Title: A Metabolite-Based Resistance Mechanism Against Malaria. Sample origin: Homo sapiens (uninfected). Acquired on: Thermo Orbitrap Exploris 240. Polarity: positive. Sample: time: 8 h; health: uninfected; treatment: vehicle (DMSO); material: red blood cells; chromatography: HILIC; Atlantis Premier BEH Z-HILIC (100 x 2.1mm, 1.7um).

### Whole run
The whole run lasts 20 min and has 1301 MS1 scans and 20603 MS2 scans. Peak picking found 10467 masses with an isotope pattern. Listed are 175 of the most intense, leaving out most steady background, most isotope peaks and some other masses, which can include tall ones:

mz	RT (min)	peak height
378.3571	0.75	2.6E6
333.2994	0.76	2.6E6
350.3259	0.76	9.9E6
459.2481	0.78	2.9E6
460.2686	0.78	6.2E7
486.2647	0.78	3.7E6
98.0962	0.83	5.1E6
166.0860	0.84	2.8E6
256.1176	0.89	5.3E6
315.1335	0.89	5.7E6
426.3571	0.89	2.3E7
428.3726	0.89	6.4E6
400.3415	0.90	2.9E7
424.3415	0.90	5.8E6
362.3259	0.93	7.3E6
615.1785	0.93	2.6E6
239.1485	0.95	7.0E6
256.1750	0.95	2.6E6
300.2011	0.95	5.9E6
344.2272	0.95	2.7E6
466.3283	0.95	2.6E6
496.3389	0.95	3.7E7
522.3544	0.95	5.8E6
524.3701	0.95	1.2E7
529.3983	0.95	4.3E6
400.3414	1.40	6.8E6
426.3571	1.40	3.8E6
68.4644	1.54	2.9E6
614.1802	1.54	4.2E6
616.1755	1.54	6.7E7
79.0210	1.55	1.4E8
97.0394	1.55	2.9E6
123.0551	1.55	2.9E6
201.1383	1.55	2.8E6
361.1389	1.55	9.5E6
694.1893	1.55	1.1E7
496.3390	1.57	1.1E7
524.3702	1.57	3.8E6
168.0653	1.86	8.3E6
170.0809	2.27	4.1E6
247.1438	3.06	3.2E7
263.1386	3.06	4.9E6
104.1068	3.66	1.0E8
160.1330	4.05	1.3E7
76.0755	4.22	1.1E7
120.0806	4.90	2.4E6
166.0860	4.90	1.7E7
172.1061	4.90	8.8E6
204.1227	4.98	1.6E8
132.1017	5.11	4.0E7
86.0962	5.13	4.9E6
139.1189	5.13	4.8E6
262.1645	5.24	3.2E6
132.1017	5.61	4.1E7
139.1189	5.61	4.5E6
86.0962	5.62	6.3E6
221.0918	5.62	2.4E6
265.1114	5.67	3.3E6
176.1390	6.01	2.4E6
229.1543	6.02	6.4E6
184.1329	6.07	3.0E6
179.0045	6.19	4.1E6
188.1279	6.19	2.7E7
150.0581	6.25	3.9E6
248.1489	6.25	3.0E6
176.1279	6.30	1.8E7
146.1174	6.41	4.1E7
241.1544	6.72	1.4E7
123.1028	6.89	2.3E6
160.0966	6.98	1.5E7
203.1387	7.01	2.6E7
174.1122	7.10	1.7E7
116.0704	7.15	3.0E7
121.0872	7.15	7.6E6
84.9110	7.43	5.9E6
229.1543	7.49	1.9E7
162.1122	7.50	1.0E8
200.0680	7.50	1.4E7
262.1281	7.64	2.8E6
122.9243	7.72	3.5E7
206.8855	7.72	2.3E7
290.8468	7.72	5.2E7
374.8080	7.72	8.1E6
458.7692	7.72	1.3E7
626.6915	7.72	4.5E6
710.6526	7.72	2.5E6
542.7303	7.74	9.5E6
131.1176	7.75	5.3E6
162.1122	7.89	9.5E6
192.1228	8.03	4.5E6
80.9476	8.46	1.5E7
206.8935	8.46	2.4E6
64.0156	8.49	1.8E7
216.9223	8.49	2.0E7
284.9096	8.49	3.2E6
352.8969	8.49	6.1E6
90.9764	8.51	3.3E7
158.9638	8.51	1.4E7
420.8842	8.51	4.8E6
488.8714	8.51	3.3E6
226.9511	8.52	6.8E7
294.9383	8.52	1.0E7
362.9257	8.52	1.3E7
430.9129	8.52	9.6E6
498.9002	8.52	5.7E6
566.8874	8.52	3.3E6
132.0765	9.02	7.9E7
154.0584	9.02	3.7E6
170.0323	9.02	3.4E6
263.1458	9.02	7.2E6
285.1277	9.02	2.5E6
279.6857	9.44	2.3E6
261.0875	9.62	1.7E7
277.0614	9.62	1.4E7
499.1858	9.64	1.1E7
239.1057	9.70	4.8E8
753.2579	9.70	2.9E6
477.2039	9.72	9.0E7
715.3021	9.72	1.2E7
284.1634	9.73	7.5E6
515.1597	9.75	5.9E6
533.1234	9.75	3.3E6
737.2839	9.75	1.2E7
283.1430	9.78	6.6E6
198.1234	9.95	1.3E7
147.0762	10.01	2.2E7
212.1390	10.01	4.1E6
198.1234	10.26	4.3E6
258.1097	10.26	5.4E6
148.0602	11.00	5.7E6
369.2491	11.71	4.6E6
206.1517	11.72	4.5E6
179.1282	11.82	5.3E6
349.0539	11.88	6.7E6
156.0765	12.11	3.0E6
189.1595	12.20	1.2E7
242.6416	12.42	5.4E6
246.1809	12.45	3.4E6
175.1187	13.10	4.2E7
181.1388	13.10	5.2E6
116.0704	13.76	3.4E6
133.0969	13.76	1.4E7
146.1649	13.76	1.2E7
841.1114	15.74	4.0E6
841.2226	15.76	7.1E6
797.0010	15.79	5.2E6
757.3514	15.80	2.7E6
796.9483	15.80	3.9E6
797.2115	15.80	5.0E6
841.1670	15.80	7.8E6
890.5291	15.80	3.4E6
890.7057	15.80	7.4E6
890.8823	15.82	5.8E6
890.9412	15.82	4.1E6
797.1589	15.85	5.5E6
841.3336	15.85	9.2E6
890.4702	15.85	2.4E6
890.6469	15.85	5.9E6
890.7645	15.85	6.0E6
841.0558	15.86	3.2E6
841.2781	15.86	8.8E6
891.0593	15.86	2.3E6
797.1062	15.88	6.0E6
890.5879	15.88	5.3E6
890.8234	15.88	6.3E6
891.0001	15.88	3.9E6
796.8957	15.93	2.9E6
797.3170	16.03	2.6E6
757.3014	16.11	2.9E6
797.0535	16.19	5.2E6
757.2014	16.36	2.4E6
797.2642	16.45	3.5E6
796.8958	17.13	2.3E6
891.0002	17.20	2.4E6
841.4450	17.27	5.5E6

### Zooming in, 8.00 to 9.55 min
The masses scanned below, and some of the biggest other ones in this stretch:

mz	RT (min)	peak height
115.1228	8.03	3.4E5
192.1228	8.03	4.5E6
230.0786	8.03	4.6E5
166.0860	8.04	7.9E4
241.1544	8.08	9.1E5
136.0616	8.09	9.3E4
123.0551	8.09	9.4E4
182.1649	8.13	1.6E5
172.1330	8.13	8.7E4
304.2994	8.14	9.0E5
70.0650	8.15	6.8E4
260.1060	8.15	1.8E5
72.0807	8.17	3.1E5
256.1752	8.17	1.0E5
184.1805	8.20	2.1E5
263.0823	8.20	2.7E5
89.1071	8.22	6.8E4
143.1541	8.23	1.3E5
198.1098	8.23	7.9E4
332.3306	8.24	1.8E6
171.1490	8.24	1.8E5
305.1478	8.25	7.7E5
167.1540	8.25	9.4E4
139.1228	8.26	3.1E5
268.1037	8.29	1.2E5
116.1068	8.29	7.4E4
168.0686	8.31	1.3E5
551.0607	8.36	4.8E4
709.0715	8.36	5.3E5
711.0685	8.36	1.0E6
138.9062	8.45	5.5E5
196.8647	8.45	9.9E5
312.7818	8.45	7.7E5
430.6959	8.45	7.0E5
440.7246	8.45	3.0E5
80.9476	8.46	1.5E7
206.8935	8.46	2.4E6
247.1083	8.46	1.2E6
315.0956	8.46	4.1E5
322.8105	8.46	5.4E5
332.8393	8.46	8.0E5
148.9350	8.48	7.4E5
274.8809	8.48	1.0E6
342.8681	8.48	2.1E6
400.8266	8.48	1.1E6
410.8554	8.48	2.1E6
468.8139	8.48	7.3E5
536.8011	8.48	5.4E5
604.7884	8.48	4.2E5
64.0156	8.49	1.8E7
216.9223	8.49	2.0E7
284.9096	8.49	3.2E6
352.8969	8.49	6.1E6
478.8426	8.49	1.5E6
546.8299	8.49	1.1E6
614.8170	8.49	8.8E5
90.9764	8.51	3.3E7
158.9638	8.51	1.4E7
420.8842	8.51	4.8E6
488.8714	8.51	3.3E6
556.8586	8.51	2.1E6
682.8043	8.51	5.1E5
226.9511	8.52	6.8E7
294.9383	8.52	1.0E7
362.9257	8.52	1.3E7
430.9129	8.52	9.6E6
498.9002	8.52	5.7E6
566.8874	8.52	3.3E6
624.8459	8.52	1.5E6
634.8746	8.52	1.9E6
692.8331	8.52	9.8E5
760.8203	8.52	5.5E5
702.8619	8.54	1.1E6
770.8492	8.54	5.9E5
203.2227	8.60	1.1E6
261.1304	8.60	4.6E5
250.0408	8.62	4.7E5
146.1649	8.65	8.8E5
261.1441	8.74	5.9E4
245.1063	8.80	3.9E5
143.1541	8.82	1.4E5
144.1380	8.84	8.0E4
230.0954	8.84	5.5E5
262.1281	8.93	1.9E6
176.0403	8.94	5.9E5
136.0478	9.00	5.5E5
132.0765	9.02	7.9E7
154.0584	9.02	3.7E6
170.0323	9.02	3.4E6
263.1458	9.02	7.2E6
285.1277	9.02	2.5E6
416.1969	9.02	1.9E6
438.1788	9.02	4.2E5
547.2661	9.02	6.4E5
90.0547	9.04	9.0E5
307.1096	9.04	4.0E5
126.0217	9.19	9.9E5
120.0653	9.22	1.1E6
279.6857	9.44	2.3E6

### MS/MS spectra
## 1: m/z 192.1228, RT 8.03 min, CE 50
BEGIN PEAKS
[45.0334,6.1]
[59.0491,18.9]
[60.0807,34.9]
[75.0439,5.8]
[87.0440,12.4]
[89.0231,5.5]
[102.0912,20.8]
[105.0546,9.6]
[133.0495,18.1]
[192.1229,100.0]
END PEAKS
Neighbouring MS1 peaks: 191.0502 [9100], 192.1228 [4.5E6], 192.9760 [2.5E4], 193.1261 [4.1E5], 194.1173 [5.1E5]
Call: Likely formula C8H18NO4 ([M]+, ion C8H18NO4+). (p = 0.75).
Candidates for C8H18NO4 [M]+, with the chance of each:
- COC(C(=O)O)C(O)C[N+](C)(C)C (in silico), p=15%
- COC(=O)C(O)C(O)C[N+](C)(C)C (in silico), p=4%
- not listed, p=81%
Fragment ions:
- 192.1229 C8H18NO4+ (precursor)
- 133.0495 C5H9O4+ (loss of C3H9N)
- 105.0546 C4H9O3+ (loss of C4H9NO)
- 102.0912 C5H12NO+ (loss of C3H6O3)
- 89.0231 C3H5O3+ (loss of C5H13NO)
- 87.0440 C4H7O2+ (loss of C4H11NO2)
- 75.0439 C3H7O2+ (loss of C5H11NO2)
- 60.0807 C3H10N+ (loss of C5H8O4)
- 59.0491 C3H7O+ (loss of C5H11NO3)
- 45.0334 C2H5O+ (loss of C6H13NO3)

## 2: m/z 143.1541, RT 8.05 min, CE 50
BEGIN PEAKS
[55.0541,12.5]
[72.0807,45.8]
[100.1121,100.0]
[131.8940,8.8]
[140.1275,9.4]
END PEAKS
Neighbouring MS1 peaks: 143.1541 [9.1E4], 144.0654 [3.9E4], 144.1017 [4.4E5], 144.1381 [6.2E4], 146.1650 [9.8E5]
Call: Ion formula C8H19N2+; adduct and structure open. (p = 1.00).
Fragment ions:
- 100.1121 C6H14N+ (loss of C2H5N)
- 72.0807 C4H10N+ (loss of C4H9N)
- 55.0541 C4H7+ (loss of C4H12N2)

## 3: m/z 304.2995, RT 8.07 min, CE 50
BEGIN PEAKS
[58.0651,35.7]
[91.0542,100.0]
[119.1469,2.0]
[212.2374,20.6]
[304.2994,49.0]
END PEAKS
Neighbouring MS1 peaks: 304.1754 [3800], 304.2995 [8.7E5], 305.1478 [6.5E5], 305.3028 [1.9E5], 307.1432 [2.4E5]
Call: [M]+ of C21H38N: Benzododecinium, CCCCCCCCCCCC[N+](C)(C)Cc1ccccc1, or an isomer much like it. (p = 0.97).
Fragment ions:
- 304.2994 C21H38N+ (precursor)
- 212.2374 C14H30N+ (loss of C7H8)
- 91.0542 C7H7+
- 58.0651 C3H8N+

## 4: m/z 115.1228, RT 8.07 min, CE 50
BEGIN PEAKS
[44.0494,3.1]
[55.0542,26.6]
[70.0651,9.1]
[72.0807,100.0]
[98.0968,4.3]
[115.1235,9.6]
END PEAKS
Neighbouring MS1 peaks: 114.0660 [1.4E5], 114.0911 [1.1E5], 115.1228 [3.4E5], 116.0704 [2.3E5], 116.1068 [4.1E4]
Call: Likely formula C6H14N2 ([M+H]+, ion C6H15N2+). (p = 0.74).
Candidates for C6H14N2 [M+H]+, with the chance of each:
- 2,4,5-trimethylimidazolidine, CC1NC(C)C(C)N1, p=5%
- 2-methyl-1,3-diazepane, CC1NCCCCN1, p=4%
- N'-ethenylbutane-1,4-diamine, C=CNCCCCN, p=4%
- 2-(aziridin-1-yl)-2-methylpropan-1-amine, CC(C)(CN)N1CC1, p=3%
- not listed, p=84%
Fragment ions:
- 115.1235 C6H15N2+ (precursor)
- 98.0968 C6H12N+ (loss of NH3)
- 72.0807 C4H10N+ (loss of C2H5N)
- 70.0651 C4H8N+ (loss of C2H7N)
- 55.0542 C4H7+ (loss of C2H8N2)

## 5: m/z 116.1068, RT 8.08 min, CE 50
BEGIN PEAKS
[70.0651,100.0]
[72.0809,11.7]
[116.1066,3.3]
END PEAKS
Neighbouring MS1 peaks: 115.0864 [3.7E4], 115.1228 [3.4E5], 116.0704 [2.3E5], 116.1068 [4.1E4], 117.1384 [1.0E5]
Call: Ion formula C6H14NO+; adduct and structure open. (p = 1.00).
Fragment ions:
- 116.1066 C6H14NO+ (precursor)
- 72.0809 C4H10N+ (loss of C2H4O)
- 70.0651 C4H8N+ (loss of C2H6O)

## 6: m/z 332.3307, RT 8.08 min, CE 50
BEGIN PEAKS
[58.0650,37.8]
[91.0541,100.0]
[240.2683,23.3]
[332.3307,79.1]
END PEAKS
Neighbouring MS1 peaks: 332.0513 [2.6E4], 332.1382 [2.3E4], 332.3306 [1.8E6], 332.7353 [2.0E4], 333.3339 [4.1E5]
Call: Ion formula C23H42N+; adduct and structure open. (p = 1.00). Class: Benzene and substituted derivatives.
Fragment ions:
- 332.3307 C23H42N+ (precursor)
- 240.2683 C16H34N+ (loss of C7H8)
- 91.0541 C7H7+
- 58.0650 C3H8N+

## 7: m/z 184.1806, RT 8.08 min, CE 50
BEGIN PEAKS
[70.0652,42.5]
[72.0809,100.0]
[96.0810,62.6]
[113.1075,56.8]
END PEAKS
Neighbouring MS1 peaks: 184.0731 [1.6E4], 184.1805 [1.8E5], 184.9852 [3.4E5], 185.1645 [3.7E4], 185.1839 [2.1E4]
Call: Ion formula C10H22N3+; adduct and structure open. (p = 1.00).
Fragment ions:
- 113.1075 C6H13N2+ (loss of C4H9N)
- 96.0810 C6H10N+ (loss of C4H12N2)
- 72.0809 C4H10N+ (loss of C6H12N2)
- 70.0652 C4H8N+ (loss of C6H14N2)

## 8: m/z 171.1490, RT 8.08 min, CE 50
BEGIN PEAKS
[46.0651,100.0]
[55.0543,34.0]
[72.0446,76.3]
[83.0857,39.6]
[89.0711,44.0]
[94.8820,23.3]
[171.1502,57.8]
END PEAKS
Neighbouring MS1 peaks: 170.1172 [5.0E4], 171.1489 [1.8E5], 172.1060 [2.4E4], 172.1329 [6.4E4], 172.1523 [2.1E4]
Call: 3-Cyclohexyl-1,1-dimethylurea, CN(C)C(=O)NC1CCCCC1; C9H18N2O, [M+H]+. No standard was run. (p = 0.92).
Candidates for C9H18N2O [M+H]+, with the chance of each:
- 3-Cyclohexyl-1,1-dimethylurea, CN(C)C(=O)NC1CCCCC1, p=92%
- not listed, p=8%
Fragment ions:
- 171.1502 C9H19N2O+ (precursor)
- 89.0711 C3H9N2O+ (loss of C6H10)
- 83.0857 C6H11+ (piece *C1CCCCC1)
- 72.0446 C3H6NO+ (loss of C6H13N)
- 55.0543 C4H7+ (loss of C5H12N2O)
- 46.0651 C2H8N+ (loss of C7H11NO)

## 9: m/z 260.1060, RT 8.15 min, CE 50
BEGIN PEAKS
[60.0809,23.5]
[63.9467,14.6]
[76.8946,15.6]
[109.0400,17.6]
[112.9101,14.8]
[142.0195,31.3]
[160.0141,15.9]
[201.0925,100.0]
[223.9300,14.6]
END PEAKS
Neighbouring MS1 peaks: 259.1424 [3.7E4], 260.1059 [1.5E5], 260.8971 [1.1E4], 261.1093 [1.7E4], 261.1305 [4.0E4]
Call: Tentative formulas, best first: C10H18N3O3S+, score 0.77. Top candidate: [M+H]+ of C10H17N3O3S. Under C10H18N3O3S+: assigned ions: 109.0400 C5H5N2O+, 60.0809 C3H10N+.

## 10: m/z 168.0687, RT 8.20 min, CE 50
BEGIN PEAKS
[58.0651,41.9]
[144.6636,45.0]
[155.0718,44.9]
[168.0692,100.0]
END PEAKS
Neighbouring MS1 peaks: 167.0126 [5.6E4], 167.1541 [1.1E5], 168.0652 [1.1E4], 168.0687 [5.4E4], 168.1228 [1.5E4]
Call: Ion formula C5H14NO3S+; adduct and structure open. This scan alone may not settle the call. The spectrum may be mixed.

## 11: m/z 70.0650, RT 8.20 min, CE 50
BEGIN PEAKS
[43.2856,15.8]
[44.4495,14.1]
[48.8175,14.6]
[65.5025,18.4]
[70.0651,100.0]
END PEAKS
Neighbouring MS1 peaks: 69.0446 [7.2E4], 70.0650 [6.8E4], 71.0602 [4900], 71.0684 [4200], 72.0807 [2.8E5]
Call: Ion formula C4H8N+; adduct and structure open. May be an in-source fragment.

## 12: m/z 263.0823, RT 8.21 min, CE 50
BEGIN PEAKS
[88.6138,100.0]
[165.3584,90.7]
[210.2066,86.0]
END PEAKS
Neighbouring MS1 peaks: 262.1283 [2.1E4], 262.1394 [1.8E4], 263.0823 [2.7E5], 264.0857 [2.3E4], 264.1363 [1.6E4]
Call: Ion formula probably C8H20KN2O3S+. Another ion of the same compound would help confirm this. Much of the strong signal is not assigned to this ion.

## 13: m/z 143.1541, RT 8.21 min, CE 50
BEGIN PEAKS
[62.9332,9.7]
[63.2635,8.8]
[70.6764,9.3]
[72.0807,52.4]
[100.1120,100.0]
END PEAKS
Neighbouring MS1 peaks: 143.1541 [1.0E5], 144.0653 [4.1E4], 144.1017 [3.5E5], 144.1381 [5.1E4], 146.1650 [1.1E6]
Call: Ion formula C8H19N2+; adduct and structure open. (p = 0.96).
Fragment ions:
- 100.1120 C6H14N+ (loss of C2H5N)
- 72.0807 C4H10N+ (loss of C4H9N)

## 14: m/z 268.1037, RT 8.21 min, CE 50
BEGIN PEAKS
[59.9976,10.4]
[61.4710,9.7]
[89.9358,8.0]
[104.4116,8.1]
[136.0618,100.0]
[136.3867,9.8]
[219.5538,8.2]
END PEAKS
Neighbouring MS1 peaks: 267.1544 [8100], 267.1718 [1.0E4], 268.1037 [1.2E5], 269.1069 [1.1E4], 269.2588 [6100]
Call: Ion formula probably C10H14N5O4+. (p = 0.89).
Candidates for C10H13N5O4 [M+H]+, with the chance of each:
- 2-(hydroxymethyl)-5-(2-imino-1H-purin-9-yl)oxolane-3,4-diol, N=c1nc2c(c[nH]1)ncn2C1OC(CO)C(O)C1O, p=16%
- 2-(6-aminopurin-9-yl)oxane-3,4,5-triol, Nc1ncnc2c1ncn2C1OCC(O)C(O)C1O, p=5%
- Adenosine, Nc1ncnc2c1ncn2C1OC(CO)C(O)C1O, p=5%
- not listed, p=74%
Fragment ions:
- 136.0618 C5H6N5+ (loss of C5H8O4)

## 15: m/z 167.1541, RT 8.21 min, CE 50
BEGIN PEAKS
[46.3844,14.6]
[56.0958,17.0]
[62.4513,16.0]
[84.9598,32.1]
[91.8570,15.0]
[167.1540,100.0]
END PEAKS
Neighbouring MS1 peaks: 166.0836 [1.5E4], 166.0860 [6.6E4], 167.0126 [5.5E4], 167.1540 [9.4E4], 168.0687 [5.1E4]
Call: Ion formula C10H19N2+; adduct and structure open. Another ion of the same compound would help confirm this.

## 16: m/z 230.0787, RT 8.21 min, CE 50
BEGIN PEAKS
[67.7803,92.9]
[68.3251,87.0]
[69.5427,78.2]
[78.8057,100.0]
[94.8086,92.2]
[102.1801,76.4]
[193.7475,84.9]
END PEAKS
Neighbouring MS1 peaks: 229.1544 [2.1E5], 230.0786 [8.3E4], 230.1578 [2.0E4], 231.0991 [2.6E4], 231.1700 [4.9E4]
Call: Ion formula C8H17KNO4+; adduct and structure open. Another ion of the same compound would help confirm this. Much of the strong signal is not assigned to this ion.

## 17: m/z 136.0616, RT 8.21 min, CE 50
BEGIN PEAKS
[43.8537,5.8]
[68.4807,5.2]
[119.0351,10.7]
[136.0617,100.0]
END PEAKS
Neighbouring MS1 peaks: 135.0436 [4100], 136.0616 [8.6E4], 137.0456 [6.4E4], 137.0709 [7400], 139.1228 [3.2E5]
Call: Ion formula C5H6N5+; adduct and structure open. This scan alone may not settle the call.

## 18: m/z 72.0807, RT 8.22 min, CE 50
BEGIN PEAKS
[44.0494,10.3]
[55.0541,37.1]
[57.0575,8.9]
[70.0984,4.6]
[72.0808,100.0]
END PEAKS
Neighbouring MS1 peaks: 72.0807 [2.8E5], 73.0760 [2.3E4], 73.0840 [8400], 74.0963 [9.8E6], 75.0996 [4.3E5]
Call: Likely formula C4H9N ([M+H]+, ion C4H10N+). (p = 0.90).
Candidates, with the chance of each:
- Pyrrolidine, C1CCNC1 as [M+H]+, p=21%
- 1-amino-2-methylpropan-2-ol, CC(C)(O)CN as [M+H-H2O]+, p=5%
- not listed, p=74%
Fragment ions:
- 72.0808 C4H10N+ (precursor)
- 55.0541 C4H7+ (loss of NH3)
- 44.0494 C2H6N+ (loss of C2H4)

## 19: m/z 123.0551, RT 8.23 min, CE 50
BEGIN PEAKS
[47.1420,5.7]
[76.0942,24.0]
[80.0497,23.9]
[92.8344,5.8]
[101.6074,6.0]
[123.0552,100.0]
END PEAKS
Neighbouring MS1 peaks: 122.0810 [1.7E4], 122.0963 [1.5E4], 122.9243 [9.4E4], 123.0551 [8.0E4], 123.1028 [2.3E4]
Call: Ion formula C6H7N2O+; adduct and structure open. This scan alone may not settle the call. The spectrum may be mixed.

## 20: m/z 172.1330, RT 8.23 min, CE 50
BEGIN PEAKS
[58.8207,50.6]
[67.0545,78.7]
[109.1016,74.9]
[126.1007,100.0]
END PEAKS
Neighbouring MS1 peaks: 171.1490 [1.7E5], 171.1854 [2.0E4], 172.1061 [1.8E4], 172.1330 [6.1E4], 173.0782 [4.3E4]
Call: Ion formula C9H18NO2+; adduct and structure open. (p = 1.00).
Fragment ions:
- 109.1016 C8H13+ (loss of CH5NO2)
- 67.0545 C5H7+ (loss of C4H11NO2)

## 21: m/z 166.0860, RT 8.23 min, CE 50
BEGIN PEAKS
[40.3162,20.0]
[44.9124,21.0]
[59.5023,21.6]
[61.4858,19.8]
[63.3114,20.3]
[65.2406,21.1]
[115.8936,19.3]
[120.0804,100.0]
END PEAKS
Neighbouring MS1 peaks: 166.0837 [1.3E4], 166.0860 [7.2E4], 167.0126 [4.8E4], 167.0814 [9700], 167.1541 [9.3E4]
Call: Likely formula C9H11NO2 ([M+H]+, ion C9H12NO2+). Much of the strong signal is not assigned to this ion.

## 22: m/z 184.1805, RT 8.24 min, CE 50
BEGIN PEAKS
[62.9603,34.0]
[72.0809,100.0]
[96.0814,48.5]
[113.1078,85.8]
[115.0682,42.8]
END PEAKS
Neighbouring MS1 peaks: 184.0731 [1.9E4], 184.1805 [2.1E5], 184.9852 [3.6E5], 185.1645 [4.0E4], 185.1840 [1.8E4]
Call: Likely formula C10H21N3 ([M+H]+, ion C10H22N3+). (p = 0.78).
Candidates for C10H21N3 [M+H]+, with the chance of each:
- N'-(3,4,5,6-tetrahydro-2H-azepin-7-yl)butane-1,4-diamine, NCCCCNC1=NCCCCC1, p=10%
- not listed, p=90%
Fragment ions:
- 113.1078 C6H13N2+ (loss of C4H9N)
- 96.0814 C6H10N+ (loss of C4H12N2)
- 72.0809 C4H10N+ (loss of C6H12N2)

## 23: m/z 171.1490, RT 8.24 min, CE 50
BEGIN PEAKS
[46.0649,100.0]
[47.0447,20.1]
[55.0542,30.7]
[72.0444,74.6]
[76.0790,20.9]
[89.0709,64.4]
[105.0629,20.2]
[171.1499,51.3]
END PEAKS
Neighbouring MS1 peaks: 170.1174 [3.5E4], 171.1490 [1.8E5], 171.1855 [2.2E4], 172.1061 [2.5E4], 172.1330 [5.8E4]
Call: [M+H]+ of C9H18N2O, probably 3-Cyclohexyl-1,1-dimethylurea, CN(C)C(=O)NC1CCCCC1. (p = 0.90).
Candidates for C9H18N2O [M+H]+, with the chance of each:
- 3-Cyclohexyl-1,1-dimethylurea, CN(C)C(=O)NC1CCCCC1, p=90%
- not listed, p=10%
Fragment ions:
- 171.1499 C9H19N2O+ (precursor)
- 89.0709 C3H9N2O+ (loss of C6H10)
- 72.0444 C3H6NO+ (loss of C6H13N)
- 55.0542 C4H7+ (loss of C5H12N2O)
- 46.0649 C2H8N+ (loss of C7H11NO)

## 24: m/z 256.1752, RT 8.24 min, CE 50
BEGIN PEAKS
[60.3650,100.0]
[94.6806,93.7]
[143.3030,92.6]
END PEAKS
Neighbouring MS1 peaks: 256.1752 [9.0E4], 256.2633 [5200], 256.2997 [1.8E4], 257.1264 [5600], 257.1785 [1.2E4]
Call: Ion formula probably C10H26NO6+. Another ion of the same compound would help confirm this. Much of the strong signal is not assigned to this ion.

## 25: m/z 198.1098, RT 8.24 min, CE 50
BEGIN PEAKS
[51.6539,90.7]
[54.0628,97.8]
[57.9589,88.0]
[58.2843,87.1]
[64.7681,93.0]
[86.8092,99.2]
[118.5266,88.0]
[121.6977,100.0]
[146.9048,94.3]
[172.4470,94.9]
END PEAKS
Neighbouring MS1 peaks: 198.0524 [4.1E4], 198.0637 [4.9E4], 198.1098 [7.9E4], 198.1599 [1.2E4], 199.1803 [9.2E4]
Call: Ion formula C8H17NNaO3+; adduct and structure open. Another ion of the same compound would help confirm this. Much of the strong signal is not assigned to this ion. The spectrum may be mixed.

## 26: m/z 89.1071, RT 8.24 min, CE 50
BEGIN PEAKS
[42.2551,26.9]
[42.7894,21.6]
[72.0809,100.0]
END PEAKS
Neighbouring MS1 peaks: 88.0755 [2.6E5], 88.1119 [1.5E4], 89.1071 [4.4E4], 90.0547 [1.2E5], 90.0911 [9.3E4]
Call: Ion formula C4H13N2+; adduct and structure open. This scan alone may not settle the call. (p = 0.98).
Candidates for C4H12N2 [M+H]+, with the chance of each:
- Putrescine, NCCCCN, p=13%
- 1,1-Dimethylethylenediamine, CN(C)CCN, p=4%
- N-Ethylethylenediamine, CCNCCN, p=3%
- not listed, p=80%
Fragment ions:
- 72.0809 C4H10N+ (loss of NH3)

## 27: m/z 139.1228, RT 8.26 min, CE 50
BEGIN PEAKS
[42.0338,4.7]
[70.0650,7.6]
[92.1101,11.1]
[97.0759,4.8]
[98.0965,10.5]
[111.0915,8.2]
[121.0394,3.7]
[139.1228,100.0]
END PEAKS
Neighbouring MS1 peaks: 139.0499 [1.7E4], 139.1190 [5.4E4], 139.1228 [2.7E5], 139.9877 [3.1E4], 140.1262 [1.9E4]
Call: Ion formula C8H15N2+; adduct and structure open. (p = 1.00).
Fragment ions:
- 139.1228 C8H15N2+ (precursor)
- 111.0915 C6H11N2+ (loss of C2H4)
- 98.0965 C6H12N+ (loss of C2H3N)
- 97.0759 C5H9N2+ (loss of C3H6)
- 70.0650 C4H8N+ (loss of C4H7N)
- 42.0338 C2H4N+ (loss of C6H11N)

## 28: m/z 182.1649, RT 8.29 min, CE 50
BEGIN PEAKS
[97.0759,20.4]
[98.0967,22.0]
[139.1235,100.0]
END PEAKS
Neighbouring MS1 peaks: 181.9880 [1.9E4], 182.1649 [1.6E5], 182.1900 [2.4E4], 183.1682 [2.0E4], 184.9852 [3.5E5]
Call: Ion formula C10H20N3+; adduct and structure open. (p = 0.99).
Fragment ions:
- 139.1235 C8H15N2+ (loss of C2H5N)
- 98.0967 C6H12N+ (loss of C4H8N2)
- 97.0759 C5H9N2+ (loss of C5H11N)

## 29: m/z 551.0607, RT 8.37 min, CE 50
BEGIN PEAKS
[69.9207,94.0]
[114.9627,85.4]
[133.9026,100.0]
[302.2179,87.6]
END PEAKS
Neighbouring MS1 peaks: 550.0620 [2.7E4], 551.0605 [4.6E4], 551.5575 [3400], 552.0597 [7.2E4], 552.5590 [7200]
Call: Likely inorganic or metal-containing ion. (p = 0.65)

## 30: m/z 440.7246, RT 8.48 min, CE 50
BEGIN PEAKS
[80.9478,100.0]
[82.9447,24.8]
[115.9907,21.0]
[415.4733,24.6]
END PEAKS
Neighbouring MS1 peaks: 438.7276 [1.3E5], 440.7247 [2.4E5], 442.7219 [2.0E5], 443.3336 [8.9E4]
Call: Likely inorganic or metal-containing ion. (p = 0.65)

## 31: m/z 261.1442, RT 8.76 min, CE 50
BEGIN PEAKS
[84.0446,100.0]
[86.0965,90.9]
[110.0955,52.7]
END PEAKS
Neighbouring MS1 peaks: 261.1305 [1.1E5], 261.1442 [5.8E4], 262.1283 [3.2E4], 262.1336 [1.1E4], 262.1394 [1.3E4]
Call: Ion formula C11H21N2O5+; adduct and structure open. (p = 0.90).
Candidates for C11H20N2O5 [M+H]+, with the chance of each:
- gamma-Glu-Ile, CCC(C)C(NC(=O)CCC(N)C(=O)O)C(=O)O, p=28%
- 2-[[(4S)-4-amino-4-carboxybutanoyl]amino]hexanoic acid, CCCCC(NC(=O)CCC(N)C(=O)O)C(=O)O, p=12%
- Glu-Leu, CC(C)CC(NC(=O)C(N)CCC(=O)O)C(=O)O, p=7%
- gamma-Glutamylleucine, CC(C)CC(NC(=O)CCC(N)C(=O)O)C(=O)O, p=4%
- not listed, p=49%
Fragment ions:
- 110.0955 C7H12N+ (loss of C4H9NO5)
- 86.0965 C5H12N+ (loss of C6H9NO5)
- 84.0446 C4H6NO+ (loss of C7H15NO4)

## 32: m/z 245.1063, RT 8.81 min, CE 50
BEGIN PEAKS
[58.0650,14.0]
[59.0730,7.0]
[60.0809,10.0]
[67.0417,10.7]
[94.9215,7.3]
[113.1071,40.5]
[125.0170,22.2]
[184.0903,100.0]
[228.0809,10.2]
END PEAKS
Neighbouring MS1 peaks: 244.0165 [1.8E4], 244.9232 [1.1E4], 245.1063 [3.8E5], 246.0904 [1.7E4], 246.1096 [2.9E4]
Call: Ion formula C9H17N4O2S+; adduct and structure open. (p = 0.95).
Fragment ions:
- 228.0809 C9H14N3O2S+ (loss of NH3)
- 184.0903 C8H14N3S+ (loss of CH3NO2)
- 125.0170 C5H5N2S+ (loss of C4H12N2O2)
- 113.1071 C6H13N2+ (loss of C3H4N2O2S)
- 60.0809 C3H10N+ (loss of C6H7N3O2S)
- 58.0650 C3H8N+ (loss of C6H9N3O2S)

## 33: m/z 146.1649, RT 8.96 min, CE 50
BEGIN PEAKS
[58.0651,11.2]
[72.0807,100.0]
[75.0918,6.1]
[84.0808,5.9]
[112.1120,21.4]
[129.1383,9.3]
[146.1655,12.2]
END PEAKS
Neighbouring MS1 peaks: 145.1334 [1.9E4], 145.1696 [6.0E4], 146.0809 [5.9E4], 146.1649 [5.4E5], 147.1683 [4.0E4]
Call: Level 2: spermidine | C7H19N3 | [M+H]+ | NCCCCNCCCN.
Fragment ions:
- 146.1655 C7H20N3+ (precursor)
- 129.1383 C7H17N2+ (loss of NH3)
- 75.0918 C3H11N2+ (loss of C4H9N)
- 72.0807 C4H10N+ (piece *CCCCN)
- 58.0651 C3H8N+ (loss of C4H12N2)

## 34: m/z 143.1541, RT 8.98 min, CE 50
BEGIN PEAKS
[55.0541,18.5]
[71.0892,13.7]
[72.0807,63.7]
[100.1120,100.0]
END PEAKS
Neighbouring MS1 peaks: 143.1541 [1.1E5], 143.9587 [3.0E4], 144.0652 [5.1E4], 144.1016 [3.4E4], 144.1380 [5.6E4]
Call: Ion formula C8H19N2+; adduct and structure open. (p = 1.00).
Fragment ions:
- 100.1120 C6H14N+ (loss of C2H5N)
- 72.0807 C4H10N+ (loss of C4H9N)
- 55.0541 C4H7+ (loss of C4H12N2)

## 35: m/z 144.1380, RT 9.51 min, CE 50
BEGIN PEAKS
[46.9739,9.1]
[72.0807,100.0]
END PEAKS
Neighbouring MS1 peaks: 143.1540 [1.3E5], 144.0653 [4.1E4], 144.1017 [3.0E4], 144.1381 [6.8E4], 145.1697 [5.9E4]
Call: Likely formula C8H17NO ([M+H]+, ion C8H18NO+). (p = 0.81) The spectrum may be mixed.
Fragment ions:
- 72.0807 C4H10N+ (loss of C4H8O)

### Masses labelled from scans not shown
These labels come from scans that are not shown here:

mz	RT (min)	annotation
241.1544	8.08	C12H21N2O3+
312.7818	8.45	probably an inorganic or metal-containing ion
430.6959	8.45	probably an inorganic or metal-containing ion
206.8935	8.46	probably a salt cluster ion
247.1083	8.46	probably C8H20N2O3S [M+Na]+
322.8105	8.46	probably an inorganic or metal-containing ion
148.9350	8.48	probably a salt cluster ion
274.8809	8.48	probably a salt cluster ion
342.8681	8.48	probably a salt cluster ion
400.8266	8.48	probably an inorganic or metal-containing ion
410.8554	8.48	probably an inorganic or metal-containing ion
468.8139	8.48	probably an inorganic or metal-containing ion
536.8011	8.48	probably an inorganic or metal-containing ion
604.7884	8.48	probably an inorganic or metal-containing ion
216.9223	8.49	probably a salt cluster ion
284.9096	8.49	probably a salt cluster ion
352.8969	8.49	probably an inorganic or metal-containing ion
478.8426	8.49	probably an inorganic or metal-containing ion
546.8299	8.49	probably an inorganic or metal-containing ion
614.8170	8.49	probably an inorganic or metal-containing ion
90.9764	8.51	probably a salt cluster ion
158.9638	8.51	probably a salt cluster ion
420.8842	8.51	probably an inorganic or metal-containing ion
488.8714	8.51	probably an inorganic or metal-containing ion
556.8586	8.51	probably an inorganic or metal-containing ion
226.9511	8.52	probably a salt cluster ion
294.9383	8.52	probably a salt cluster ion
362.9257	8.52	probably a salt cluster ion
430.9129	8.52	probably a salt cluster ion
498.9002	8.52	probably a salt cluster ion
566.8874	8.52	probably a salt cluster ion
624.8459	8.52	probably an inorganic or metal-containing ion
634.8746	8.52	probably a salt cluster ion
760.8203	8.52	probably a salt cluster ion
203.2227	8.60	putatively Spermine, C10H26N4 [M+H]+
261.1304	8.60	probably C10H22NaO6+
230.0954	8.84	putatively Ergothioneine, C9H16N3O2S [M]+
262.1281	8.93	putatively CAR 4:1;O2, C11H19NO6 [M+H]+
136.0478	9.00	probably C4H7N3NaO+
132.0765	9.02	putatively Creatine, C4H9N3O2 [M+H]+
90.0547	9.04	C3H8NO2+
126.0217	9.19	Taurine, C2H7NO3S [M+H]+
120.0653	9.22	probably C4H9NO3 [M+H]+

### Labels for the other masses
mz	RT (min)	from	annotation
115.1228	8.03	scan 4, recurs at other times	probably C6H14N2 [M+H]+ (perhaps background, or a peak's tail)
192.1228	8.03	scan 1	probably C8H18NO4 [M]+
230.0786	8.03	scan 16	probably C8H17KNO4+ (the spectrum may be mixed)
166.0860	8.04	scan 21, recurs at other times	probably C9H11NO2 [M+H]+ (the spectrum may be mixed) (perhaps background, or a peak's tail)
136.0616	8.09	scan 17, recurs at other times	probably C5H6N5+ (perhaps background, or a peak's tail)
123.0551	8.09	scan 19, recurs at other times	probably C6H7N2O+ (the spectrum may be mixed) (perhaps background, or a peak's tail)
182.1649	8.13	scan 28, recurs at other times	C10H20N3+ (perhaps background, or a peak's tail)
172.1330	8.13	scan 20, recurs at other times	C9H18NO2+ (perhaps background, or a peak's tail)
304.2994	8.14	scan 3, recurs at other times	Benzododecinium or an isomer, C21H38N [M]+, usually a lab contaminant (perhaps background, or a peak's tail)
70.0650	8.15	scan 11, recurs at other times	probably C4H8N+ (perhaps background, or a peak's tail)
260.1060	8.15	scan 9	no label
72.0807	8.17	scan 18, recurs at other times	probably C4H9N [M+H]+ (perhaps background, or a peak's tail)
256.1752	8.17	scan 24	tentatively C10H26NO6+ (the spectrum may be mixed)
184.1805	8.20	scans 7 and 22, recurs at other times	probably C10H21N3 [M+H]+ (perhaps background, or a peak's tail)
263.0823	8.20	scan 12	tentatively C8H20KN2O3S+ (the spectrum may be mixed)
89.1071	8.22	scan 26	probably C4H13N2+
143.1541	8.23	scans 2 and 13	C8H19N2+
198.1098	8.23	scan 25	probably C8H17NNaO3+ (the spectrum may be mixed)
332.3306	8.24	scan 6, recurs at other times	C23H42N+ (perhaps background, or a peak's tail)
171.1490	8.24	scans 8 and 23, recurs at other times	3-Cyclohexyl-1,1-dimethylurea, C9H18N2O [M+H]+ (perhaps background, or a peak's tail)
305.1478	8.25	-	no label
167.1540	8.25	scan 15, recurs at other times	probably C10H19N2+ (perhaps background, or a peak's tail)
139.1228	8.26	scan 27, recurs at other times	C8H15N2+ (perhaps background, or a peak's tail)
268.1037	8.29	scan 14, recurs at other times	tentatively C10H14N5O4+ (perhaps background, or a peak's tail)
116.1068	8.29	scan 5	C6H14NO+
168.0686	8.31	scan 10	probably C5H14NO3S+ (the spectrum may be mixed)
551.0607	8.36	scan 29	probably an inorganic or metal-containing ion
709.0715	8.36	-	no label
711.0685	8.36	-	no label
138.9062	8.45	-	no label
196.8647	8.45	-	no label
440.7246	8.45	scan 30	probably an inorganic or metal-containing ion
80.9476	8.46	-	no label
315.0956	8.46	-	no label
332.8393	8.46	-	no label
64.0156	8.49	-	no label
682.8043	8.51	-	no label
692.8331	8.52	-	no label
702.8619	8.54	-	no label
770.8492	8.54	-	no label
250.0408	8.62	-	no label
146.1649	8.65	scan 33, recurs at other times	putatively spermidine, C7H19N3 [M+H]+ (perhaps background, or a peak's tail)
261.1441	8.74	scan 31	C11H21N2O5+
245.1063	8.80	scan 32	C9H17N4O2S+
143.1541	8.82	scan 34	C8H19N2+
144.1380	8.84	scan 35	probably C8H17NO [M+H]+ (the spectrum may be mixed)
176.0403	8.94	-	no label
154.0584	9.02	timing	probably [M+Na]+ of the molecule that gives 132.0765 (putatively Creatine)
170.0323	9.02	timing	probably [M+K]+ of the molecule that gives 132.0765 (putatively Creatine)
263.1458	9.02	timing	probably [2M+H]+ of the molecule that gives 132.0765 (putatively Creatine)
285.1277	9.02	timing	probably [2M+Na]+ of the molecule that gives 132.0765 (putatively Creatine)
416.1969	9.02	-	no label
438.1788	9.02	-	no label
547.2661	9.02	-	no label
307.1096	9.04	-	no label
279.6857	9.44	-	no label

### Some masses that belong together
- At 9.02 min, 5 masses probably come from one molecule, putatively Creatine (C4H9N3O2): 132.0765 [M+H]+, 154.0584 [M+Na]+, 170.0323 [M+K]+, 263.1458 [2M+H]+ and 285.1277 [2M+Na]+.